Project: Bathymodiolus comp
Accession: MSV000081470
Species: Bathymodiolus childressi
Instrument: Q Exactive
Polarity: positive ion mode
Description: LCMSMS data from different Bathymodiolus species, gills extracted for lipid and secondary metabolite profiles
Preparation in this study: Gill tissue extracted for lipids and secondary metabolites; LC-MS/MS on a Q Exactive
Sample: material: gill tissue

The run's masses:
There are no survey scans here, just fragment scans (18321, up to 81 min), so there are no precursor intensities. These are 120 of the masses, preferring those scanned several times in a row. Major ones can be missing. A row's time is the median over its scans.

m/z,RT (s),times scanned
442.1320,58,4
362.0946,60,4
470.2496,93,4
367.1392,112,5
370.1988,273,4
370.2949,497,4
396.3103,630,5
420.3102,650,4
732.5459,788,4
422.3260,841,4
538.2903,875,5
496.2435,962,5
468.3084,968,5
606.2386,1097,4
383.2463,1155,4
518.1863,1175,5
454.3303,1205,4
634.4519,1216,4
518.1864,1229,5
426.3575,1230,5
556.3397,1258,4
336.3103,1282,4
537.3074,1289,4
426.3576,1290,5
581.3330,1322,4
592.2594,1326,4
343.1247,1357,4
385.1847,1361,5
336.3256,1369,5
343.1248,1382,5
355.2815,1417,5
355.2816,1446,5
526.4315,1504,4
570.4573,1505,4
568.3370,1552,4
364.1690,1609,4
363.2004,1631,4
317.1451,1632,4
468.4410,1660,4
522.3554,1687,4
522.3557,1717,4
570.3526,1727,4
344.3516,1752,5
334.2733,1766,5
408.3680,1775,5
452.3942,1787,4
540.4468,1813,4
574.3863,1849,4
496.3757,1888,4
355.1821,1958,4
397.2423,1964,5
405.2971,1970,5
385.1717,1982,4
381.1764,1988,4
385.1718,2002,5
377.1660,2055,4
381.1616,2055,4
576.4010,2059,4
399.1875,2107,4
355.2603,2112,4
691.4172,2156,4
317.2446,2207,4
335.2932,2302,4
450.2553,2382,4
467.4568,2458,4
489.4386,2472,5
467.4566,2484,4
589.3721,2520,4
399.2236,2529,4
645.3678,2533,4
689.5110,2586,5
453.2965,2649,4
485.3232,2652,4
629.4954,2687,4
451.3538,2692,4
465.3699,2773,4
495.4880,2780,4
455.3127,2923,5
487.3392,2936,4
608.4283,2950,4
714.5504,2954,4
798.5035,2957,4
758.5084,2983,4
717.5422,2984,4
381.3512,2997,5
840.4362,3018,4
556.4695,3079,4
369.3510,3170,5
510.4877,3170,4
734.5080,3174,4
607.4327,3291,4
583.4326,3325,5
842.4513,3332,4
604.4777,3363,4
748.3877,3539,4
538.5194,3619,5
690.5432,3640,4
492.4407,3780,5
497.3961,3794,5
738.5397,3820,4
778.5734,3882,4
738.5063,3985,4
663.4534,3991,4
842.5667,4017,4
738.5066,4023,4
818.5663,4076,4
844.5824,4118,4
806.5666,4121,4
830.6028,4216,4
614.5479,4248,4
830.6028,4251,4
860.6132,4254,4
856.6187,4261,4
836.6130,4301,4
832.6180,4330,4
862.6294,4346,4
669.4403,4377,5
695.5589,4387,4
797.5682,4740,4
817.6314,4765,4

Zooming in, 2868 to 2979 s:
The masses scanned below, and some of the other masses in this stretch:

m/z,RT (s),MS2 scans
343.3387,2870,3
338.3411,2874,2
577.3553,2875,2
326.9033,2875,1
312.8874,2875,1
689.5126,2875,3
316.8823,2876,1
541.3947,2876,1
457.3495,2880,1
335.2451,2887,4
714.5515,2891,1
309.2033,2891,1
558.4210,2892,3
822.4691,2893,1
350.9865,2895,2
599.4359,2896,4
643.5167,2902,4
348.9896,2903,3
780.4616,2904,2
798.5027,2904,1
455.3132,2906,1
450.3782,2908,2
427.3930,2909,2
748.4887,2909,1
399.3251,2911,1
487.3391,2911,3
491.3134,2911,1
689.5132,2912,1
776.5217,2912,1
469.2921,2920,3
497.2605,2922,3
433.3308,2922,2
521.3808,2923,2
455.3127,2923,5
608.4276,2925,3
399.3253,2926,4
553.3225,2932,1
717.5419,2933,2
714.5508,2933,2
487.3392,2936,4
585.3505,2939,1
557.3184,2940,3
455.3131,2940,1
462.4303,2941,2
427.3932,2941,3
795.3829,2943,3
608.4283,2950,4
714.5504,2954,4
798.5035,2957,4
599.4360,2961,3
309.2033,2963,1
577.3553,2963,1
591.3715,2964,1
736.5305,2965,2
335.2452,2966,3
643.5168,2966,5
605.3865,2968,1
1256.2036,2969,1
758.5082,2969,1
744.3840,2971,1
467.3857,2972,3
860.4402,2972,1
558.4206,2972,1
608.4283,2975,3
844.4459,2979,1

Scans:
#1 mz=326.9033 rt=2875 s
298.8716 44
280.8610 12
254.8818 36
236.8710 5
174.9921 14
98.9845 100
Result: Reads as inorganic or metal-containing ion. (p = 0.80)

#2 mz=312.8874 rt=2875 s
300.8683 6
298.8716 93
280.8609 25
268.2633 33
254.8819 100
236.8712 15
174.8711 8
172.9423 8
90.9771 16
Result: Reads as inorganic or metal-containing ion. (p = 0.80)

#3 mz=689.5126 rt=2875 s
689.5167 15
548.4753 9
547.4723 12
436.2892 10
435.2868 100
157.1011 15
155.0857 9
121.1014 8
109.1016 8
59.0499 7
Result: Low-mass fragments fit 157.1011 C12H13+, 155.0857 C12H11+, 121.1014 C9H13+, 109.1016 C8H13+.

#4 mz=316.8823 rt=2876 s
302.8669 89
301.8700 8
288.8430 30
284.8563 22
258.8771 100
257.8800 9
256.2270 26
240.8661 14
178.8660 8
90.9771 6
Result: Reads as inorganic or metal-containing ion. (p = 0.80)

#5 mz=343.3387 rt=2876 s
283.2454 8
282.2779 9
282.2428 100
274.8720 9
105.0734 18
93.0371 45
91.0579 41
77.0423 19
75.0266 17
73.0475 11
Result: No annotation.

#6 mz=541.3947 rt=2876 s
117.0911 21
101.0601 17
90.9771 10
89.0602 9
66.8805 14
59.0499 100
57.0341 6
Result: Tentatively PPG (9), CC(O)COC(C)COC(C)COC(C)COC(C)COC(C)COC(C)COC(C)COC(C)CO (C27H56O10, [M+H]+). (p = 0.62). Likely class: Organooxygen compounds.
Structure candidates for C27H56O10 [M+H]+, most likely first: PPG (9), CC(O)COC(C)COC(C)COC(C)COC(C)COC(C)COC(C)COC(C)COC(C)CO: 62%; not listed: 38%
Peaks: 57.0341 C3H5O+; 59.0499 C3H7O+; 89.0602 C4H9O2+; 101.0601 C5H9O2+; 117.0911 C6H13O2+

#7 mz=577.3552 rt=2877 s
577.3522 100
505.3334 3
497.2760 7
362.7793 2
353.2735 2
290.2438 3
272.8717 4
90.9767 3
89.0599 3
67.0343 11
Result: Low-mass fragments fit 89.0599 C4H9O2+. Commonly read as 89.0599 (polyethylene glycol unit), though other structures fit.

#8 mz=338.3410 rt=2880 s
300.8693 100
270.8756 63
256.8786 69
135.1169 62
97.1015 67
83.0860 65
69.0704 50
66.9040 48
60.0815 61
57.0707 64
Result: Ion formula C22H44NO+; adduct and structure open. (p = 0.99).
Peaks: 57.0707 C4H9+; 60.0815 C3H10N+; 69.0704 C5H9+; 83.0860 C6H11+; 97.1015 C7H13+; 135.1169 C10H15+

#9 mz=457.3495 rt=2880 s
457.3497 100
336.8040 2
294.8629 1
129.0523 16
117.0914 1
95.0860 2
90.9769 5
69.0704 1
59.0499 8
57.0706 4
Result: Low-mass fragments fit 117.0914 C6H13O2+, 95.0860 C7H11+, 69.0704 C5H9+, 59.0499 C3H7O+, 57.0706 C4H9+.

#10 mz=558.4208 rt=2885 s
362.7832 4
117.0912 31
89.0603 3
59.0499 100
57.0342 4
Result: Tentatively PPG (9), CC(O)COC(C)COC(C)COC(C)COC(C)COC(C)COC(C)COC(C)COC(C)CO (C27H56O10, [M+NH4]+). (p = 0.57). Likely class: Organooxygen compounds.
Structure candidates for C27H56O10 [M+NH4]+, most likely first: PPG (9), CC(O)COC(C)COC(C)COC(C)COC(C)COC(C)COC(C)COC(C)COC(C)CO: 57%; not listed: 43%
Peaks: 57.0342 C3H5O+; 59.0499 C3H7O+; 117.0912 C6H13O2+

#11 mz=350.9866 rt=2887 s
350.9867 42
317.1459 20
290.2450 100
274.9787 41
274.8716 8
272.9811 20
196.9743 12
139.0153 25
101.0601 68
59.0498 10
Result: Tentative composition C9H18Cl3NaO4P+. What was isolated is the M+2 isotope of that ion.

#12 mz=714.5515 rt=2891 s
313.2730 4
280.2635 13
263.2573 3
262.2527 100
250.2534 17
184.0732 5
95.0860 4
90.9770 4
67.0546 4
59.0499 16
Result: Likely the lipid HexCer 34:2;O3 (C40H75NO9, [M+H]+). (p = 0.72).
Peaks: 59.0499 C3H7O+; 250.2534 C17H32N+; 262.2527 C18H32N+; 280.2635 C18H34NO+

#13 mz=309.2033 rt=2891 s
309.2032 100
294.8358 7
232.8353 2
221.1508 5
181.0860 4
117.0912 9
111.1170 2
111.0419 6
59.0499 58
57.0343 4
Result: Tentatively 2,2,4-Trimethyl-1,3-pentadienol diisobutyrate, CC(C)C(=O)OCC(C)(C)C(OC(=O)C(C)C)C(C)C or a related isomer (C16H30O4, [M+Na]+). (p = 0.61).
Structure candidates for C16H30O4 [M+Na]+, most likely first: 2,2,4-Trimethyl-1,3-pentadienol diisobutyrate, CC(C)C(=O)OCC(C)(C)C(OC(=O)C(C)C)C(C)C: 30%; not listed: 70%
Peaks: 57.0343 C3H5O+; 59.0499 C3H7O+; 111.0419 C4H8NaO2+; 111.1170 C8H15+; 117.0912 C6H13O2+; 309.2032 C16H30NaO4+ (precursor)

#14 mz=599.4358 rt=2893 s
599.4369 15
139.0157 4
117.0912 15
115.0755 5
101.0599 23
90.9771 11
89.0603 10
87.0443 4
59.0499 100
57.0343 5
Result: Tentatively CC(O)COC(C)COC(C)COC(C)COC(C)COCC(C)OCC(C)OCC(C)OCC(C)OCC(C)O or a related isomer (C30H62O11, [M+H]+). (p = 0.52). Likely class: Organooxygen compounds.
Peaks: 57.0343 C3H5O+; 59.0499 C3H7O+; 87.0443 C4H7O2+; 89.0603 C4H9O2+; 101.0599 C5H9O2+; 115.0755 C6H11O2+; 117.0912 C6H13O2+; 599.4369 C30H63O11+ (precursor)

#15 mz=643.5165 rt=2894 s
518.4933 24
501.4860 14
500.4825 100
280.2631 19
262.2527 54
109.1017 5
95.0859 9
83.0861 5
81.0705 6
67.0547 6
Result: Tentatively CCCCCCCCCC=CCCC=CC(O)C(COP(=O)(O)CCN)NC(=O)CCCCCCCCCCCCCCC or a related isomer (C36H71N2O5P, [M+H]+). (p = 0.52). Likely class: Sphingolipids.
Structure candidates for C36H71N2O5P [M+H]+, most likely first: CCCCCCCCCC=CCCC=CC(O)C(COP(=O)(O)CCN)NC(=O)CCCCCCCCCCCCCCC: 38%; not listed: 62%
Peaks: 67.0547 C5H7+; 81.0705 C6H9+; 83.0861 C6H11+; 95.0859 C7H11+; 109.1017 C8H13+; 262.2527 C18H32N+; 500.4825 C34H62NO+; 518.4933 C34H64NO2+

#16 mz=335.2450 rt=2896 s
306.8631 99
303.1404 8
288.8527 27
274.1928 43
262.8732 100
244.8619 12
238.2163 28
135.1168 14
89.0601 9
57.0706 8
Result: Low-mass fragments fit 135.1168 C10H15+, 89.0601 C4H9O2+, 57.0706 C4H9+.

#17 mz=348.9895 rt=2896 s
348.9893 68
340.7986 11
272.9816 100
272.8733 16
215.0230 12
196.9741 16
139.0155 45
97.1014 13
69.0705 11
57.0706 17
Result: Ion formula C9H18Cl3NaO4P+; adduct and structure open.

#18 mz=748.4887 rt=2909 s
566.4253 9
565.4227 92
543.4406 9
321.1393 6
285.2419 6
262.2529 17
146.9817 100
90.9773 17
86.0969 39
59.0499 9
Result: Ion C40H72NNaO8P+, likely [M+Na]+ of C40H72NO8P; structure open. (p = 0.98). Likely class: Glycerophospholipids.
Peaks: 59.0499 C3H7O+; 86.0969 C5H12N+; 146.9817 C2H5NaO4P+; 262.2529 C18H32N+

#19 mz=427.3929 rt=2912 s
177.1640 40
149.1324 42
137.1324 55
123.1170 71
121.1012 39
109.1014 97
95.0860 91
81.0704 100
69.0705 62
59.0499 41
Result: Ion C30H51O+, likely [M+H]+ of C30H50O; structure open. (p = 0.93). Likely class: Prenol lipids.
Structure candidates for C30H50O [M+H]+, most likely first: Friedelin, CC1C(=O)CCC2C1(C)CCC1C2(C)CCC2(C)C3CC(C)(C)CCC3(C)CCC12C: 48%; Germanicol, CC1(C)C=C2C3CCC4C5(C)CCC(O)C(C)(C)C5CCC4(C)C3(C)CCC2(C)CC1: 8%; CC1C(=O)CCC2C1(C)CCC1(C)C3(C)CCC4(C)CCC(C)(C)CC4C3CCC21C: 5%; CC1CC(C)(C)CC2C1CCC1(C)C3CCC4(C)C(C)C(=O)CCC4C3(C)CCC21C: 3%; not listed: 36%
Peaks: 59.0499 C3H7O+; 69.0705 C5H9+; 81.0704 C6H9+; 95.0860 C7H11+; 109.1014 C8H13+; 121.1012 C9H13+; 123.1170 C9H15+; 137.1324 C10H17+; 149.1324 C11H17+; 177.1640 C13H21+

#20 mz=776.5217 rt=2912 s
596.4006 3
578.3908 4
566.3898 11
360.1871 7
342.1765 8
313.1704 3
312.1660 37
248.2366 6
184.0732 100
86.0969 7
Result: PC 36:7, C44H74NO8P, [M+H]+; phosphatidylcholine by its class-specific fragments.
Peaks: 86.0969 C5H12N+; 184.0732 C5H15NO4P+; 566.3898 C36H55O3P+•

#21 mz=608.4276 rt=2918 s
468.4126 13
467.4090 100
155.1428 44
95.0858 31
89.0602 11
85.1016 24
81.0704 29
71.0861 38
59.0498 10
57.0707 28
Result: Level 3: PE 26:0 | C31H62NO8P | [M+H]+.
Peaks: 57.0707 C4H9+; 59.0498 C3H7O+; 71.0861 C5H11+; 81.0704 C6H9+; 85.1016 C6H13+; 95.0858 C7H11+; 155.1428 C10H19O+

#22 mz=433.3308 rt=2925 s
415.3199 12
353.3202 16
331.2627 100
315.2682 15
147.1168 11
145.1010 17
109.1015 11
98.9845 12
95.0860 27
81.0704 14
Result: Ion formula C27H45O4+; adduct and structure open.

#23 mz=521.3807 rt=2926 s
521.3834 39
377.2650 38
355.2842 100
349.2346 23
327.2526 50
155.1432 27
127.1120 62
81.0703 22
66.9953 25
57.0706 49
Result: Ion C29H54NaO6+, likely [M+Na]+ of C29H54O6; structure open. (p = 0.94). Likely class: Glycerolipids.
Peaks: 57.0706 C4H9+; 81.0703 C6H9+; 127.1120 C8H15O+; 155.1432 C10H19O+; 327.2526 C17H36NaO4+; 349.2346 C19H34NaO4+; 355.2842 C21H39O4+; 521.3834 C29H54NaO6+ (precursor)

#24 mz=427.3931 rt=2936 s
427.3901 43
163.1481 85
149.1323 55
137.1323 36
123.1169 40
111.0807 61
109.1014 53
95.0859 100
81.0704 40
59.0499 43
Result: Ion formula C30H51O+; adduct and structure open. (p = 1.00). Likely class: Prenol lipids.
Peaks: 59.0499 C3H7O+; 81.0704 C6H9+; 95.0859 C7H11+; 109.1014 C8H13+; 111.0807 C7H11O+; 123.1169 C9H15+; 137.1323 C10H17+; 149.1323 C11H17+; 163.1481 C12H19+; 427.3901 C30H51O+ (precursor)

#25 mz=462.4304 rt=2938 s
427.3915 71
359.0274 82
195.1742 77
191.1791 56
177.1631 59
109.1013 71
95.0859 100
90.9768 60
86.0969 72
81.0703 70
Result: Ion formula C30H56NO2+; adduct and structure open. (p = 0.95).
Peaks: 81.0703 C6H9+; 95.0859 C7H11+; 109.1013 C8H13+; 191.1791 C14H23+; 195.1742 C13H23O+

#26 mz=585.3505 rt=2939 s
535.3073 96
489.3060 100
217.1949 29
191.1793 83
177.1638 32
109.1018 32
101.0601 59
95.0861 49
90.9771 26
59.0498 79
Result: Low-mass fragments fit 109.1018 C8H13+, 101.0601 C5H9O2+, 95.0861 C7H11+, 59.0498 C3H7O+.

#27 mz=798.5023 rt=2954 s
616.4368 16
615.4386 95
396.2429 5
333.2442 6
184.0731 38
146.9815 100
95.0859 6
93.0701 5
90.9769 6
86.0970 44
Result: Ion C44H74NNaO8P+, likely [M+Na]+ of C44H74NO8P; structure open. (p = 0.90). Likely class: Glycerophospholipids.
Peaks: 86.0970 C5H12N+; 93.0701 C7H9+; 95.0859 C7H11+; 146.9815 C2H5NaO4P+; 333.2442 C21H33O3+

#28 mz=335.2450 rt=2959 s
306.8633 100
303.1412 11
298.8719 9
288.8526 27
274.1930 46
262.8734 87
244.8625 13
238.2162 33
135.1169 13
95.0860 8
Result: Low-mass fragments fit 135.1169 C10H15+, 95.0860 C7H11+.

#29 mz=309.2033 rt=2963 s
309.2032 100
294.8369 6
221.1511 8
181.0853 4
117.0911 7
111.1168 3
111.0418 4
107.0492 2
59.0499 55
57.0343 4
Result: Tentatively 2,2,4-Trimethyl-1,3-pentadienol diisobutyrate, CC(C)C(=O)OCC(C)(C)C(OC(=O)C(C)C)C(C)C or a related isomer (C16H30O4, [M+Na]+). (p = 0.61).
Structure candidates for C16H30O4 [M+Na]+, most likely first: 2,2,4-Trimethyl-1,3-pentadienol diisobutyrate, CC(C)C(=O)OCC(C)(C)C(OC(=O)C(C)C)C(C)C: 30%; not listed: 70%
Peaks: 57.0343 C3H5O+; 59.0499 C3H7O+; 107.0492 C7H7O+; 111.0418 C4H8NaO2+; 111.1168 C8H15+; 117.0911 C6H13O2+; 221.1511 C12H22NaO2+; 309.2032 C16H30NaO4+ (precursor)

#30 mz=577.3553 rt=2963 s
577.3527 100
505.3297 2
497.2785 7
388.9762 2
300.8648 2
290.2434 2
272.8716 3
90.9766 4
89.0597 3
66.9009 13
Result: Low-mass fragments fit 89.0597 C4H9O2+. Commonly read as 89.0597 (polyethylene glycol unit), though other structures fit.

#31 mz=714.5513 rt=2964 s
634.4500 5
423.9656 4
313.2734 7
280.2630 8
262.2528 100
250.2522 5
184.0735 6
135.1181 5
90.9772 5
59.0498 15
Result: Likely the lipid HexCer 34:2;O3 (C40H75NO9, [M+H]+). (p = 0.70).
Peaks: 59.0498 C3H7O+; 135.1181 C10H15+; 262.2528 C18H32N+

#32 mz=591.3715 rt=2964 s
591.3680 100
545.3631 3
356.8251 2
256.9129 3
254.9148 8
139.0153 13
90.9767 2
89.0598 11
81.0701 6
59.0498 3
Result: Low-mass fragments fit 89.0598 C4H9O2+, 81.0701 C6H9+, 59.0498 C3H7O+. Commonly read as 89.0598 (polyethylene glycol unit), though other structures fit.

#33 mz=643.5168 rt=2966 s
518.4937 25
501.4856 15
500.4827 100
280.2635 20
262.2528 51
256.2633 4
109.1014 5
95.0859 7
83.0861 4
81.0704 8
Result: Tentatively CCCCCCCCCC=CCCC=CC(O)C(COP(=O)(O)CCN)NC(=O)CCCCCCCCCCCCCCC or a related isomer (C36H71N2O5P, [M+H]+). (p = 0.52). Likely class: Sphingolipids.
Structure candidates for C36H71N2O5P [M+H]+, most likely first: CCCCCCCCCC=CCCC=CC(O)C(COP(=O)(O)CCN)NC(=O)CCCCCCCCCCCCCCC: 38%; not listed: 62%
Peaks: 81.0704 C6H9+; 83.0861 C6H11+; 95.0859 C7H11+; 109.1014 C8H13+; 256.2633 C16H34NO+; 262.2528 C18H32N+; 280.2635 C18H34NO+; 500.4827 C34H62NO+; 518.4937 C34H64NO2+

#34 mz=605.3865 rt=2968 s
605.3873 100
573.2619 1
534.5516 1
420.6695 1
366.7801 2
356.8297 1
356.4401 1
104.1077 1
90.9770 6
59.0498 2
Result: Low-mass fragments fit 104.1077 C5H14NO+, 59.0498 C3H7O+. Commonly read as 104.1077 (choline), though other structures fit.

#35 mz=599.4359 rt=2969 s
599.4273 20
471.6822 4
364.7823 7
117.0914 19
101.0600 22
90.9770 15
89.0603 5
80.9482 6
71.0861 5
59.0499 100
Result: Tentatively CC(O)COC(C)COC(C)COC(C)COC(C)COCC(C)OCC(C)OCC(C)OCC(C)OCC(C)O or a related isomer (C30H62O11, [M+H]+). (p = 0.52). Likely class: Organooxygen compounds.
Peaks: 59.0499 C3H7O+; 71.0861 C5H11+; 89.0603 C4H9O2+; 101.0600 C5H9O2+; 117.0914 C6H13O2+

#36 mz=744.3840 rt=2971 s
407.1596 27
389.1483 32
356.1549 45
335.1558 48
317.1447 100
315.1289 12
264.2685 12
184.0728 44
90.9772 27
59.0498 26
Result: Low-mass fragments fit 59.0498 C3H7O+.

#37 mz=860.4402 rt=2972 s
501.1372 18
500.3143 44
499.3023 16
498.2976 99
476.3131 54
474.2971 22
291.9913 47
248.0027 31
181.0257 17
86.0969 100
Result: Low-mass fragments fit 86.0969 C5H12N+.

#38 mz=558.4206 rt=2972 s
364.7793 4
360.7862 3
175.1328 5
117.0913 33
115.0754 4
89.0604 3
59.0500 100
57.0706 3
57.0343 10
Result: Tentatively PPG (9), CC(O)COC(C)COC(C)COC(C)COC(C)COC(C)COC(C)COC(C)COC(C)CO (C27H56O10, [M+NH4]+). (p = 0.57). Likely class: Organooxygen compounds.
Structure candidates for C27H56O10 [M+NH4]+, most likely first: PPG (9), CC(O)COC(C)COC(C)COC(C)COC(C)COC(C)COC(C)COC(C)COC(C)CO: 57%; not listed: 43%
Peaks: 57.0343 C3H5O+; 59.0500 C3H7O+; 115.0754 C6H11O2+; 117.0913 C6H13O2+; 175.1328 C9H19O3+

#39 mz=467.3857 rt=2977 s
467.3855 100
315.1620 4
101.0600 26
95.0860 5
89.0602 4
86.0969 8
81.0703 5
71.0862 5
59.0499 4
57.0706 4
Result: Low-mass fragments fit 101.0600 C5H9O2+, 95.0860 C7H11+, 89.0602 C4H9O2+, 86.0969 C5H12N+, 81.0703 C6H9+, 71.0862 C5H11+, 57.0706 C4H9+. Formula candidates: C27H51N2O4+ 0.14.

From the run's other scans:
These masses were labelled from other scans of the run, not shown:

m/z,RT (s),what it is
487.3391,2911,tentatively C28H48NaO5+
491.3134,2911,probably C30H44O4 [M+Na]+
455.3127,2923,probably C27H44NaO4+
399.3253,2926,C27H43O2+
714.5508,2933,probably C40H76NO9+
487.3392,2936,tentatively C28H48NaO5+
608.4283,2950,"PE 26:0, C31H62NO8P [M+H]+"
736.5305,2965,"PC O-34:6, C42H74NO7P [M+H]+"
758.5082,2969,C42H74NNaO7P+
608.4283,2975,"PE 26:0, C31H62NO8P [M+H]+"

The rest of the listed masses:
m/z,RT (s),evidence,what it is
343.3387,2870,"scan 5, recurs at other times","unknown (perhaps background, or a peak's tail)"
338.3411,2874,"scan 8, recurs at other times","C22H44NO+ (perhaps background, or a peak's tail)"
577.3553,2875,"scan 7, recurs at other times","unknown (perhaps background, or a peak's tail)"
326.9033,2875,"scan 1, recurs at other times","probably an inorganic or metal-containing ion (perhaps background, or a peak's tail)"
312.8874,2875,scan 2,probably an inorganic or metal-containing ion
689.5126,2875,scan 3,unknown
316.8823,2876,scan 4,probably an inorganic or metal-containing ion
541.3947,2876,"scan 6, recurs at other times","tentatively PPG (9), C27H56O10 [M+H]+, usually a lab contaminant (perhaps background, or a peak's tail)"
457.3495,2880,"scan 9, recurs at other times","unknown (perhaps background, or a peak's tail)"
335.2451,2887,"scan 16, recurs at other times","unknown (perhaps background, or a peak's tail)"
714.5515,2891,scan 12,"likely HexCer 34:2;O3, C40H75NO9 [M+H]+"
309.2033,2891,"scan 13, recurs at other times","tentatively 2,2,4-Trimethyl-1,3-pentadienol diisobutyrate or an isomer, C16H30O4 [M+Na]+, usually a lab contaminant (perhaps background, or a peak's tail)"
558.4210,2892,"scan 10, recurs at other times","tentatively PPG (9), C27H56O10 [M+NH4]+, usually a lab contaminant (perhaps background, or a peak's tail)"
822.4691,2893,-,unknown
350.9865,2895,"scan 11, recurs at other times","perhaps an isotope peak of C9H18Cl3NaO4P+ (perhaps background, or a peak's tail)"
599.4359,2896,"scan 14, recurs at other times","tentatively CC(O)COC(C)COC(C)COC(C)COC(C)COCC(C)OCC(C)OCC(C)OCC(C)OCC(C)O or an isomer, C30H62O11 [M+H]+, usually a lab contaminant (perhaps background, or a peak's tail)"
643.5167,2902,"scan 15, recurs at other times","tentatively CCCCCCCCCC=CCCC=CC(O)C(COP(=O)(O)CCN)NC(=O)CCCCCCCCCCCCCCC or an isomer, C36H71N2O5P [M+H]+ (perhaps background, or a peak's tail)"
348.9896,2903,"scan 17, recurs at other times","probably C9H18Cl3NaO4P+ (perhaps background, or a peak's tail)"
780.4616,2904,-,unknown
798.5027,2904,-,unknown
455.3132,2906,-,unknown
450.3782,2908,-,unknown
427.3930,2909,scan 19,probably C30H50O [M+H]+
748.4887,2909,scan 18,probably C40H72NO8P [M+Na]+
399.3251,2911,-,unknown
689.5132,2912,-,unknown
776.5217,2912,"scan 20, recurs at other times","PC 36:7, C44H74NO8P [M+H]+ (perhaps background, or a peak's tail)"
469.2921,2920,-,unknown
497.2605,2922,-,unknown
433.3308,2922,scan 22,probably C27H45O4+
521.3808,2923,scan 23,probably C29H54O6 [M+Na]+
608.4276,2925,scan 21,"PE 26:0, C31H62NO8P [M+H]+"
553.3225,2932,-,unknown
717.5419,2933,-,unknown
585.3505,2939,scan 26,unknown
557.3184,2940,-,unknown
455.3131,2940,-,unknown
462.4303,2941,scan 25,C30H56NO2+
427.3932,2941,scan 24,C30H51O+
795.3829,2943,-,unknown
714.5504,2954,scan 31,"likely HexCer 34:2;O3, C40H75NO9 [M+H]+"
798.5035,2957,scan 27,probably C44H74NO8P [M+Na]+
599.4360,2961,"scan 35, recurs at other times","tentatively CC(O)COC(C)COC(C)COC(C)COC(C)COCC(C)OCC(C)OCC(C)OCC(C)OCC(C)O or an isomer, C30H62O11 [M+H]+, usually a lab contaminant (perhaps background, or a peak's tail)"
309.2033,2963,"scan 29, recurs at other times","tentatively 2,2,4-Trimethyl-1,3-pentadienol diisobutyrate or an isomer, C16H30O4 [M+Na]+, usually a lab contaminant (perhaps background, or a peak's tail)"
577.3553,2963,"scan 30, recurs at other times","unknown (perhaps background, or a peak's tail)"
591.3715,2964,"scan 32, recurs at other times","unknown (perhaps background, or a peak's tail)"
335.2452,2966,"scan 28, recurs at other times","unknown (perhaps background, or a peak's tail)"
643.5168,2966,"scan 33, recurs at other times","tentatively CCCCCCCCCC=CCCC=CC(O)C(COP(=O)(O)CCN)NC(=O)CCCCCCCCCCCCCCC or an isomer, C36H71N2O5P [M+H]+ (perhaps background, or a peak's tail)"
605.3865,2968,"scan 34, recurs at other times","unknown (perhaps background, or a peak's tail)"
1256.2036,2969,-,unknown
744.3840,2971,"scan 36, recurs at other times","unknown (perhaps background, or a peak's tail)"
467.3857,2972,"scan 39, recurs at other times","unknown (perhaps background, or a peak's tail)"
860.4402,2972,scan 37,unknown
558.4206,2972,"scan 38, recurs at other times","tentatively PPG (9), C27H56O10 [M+NH4]+, usually a lab contaminant (perhaps background, or a peak's tail)"
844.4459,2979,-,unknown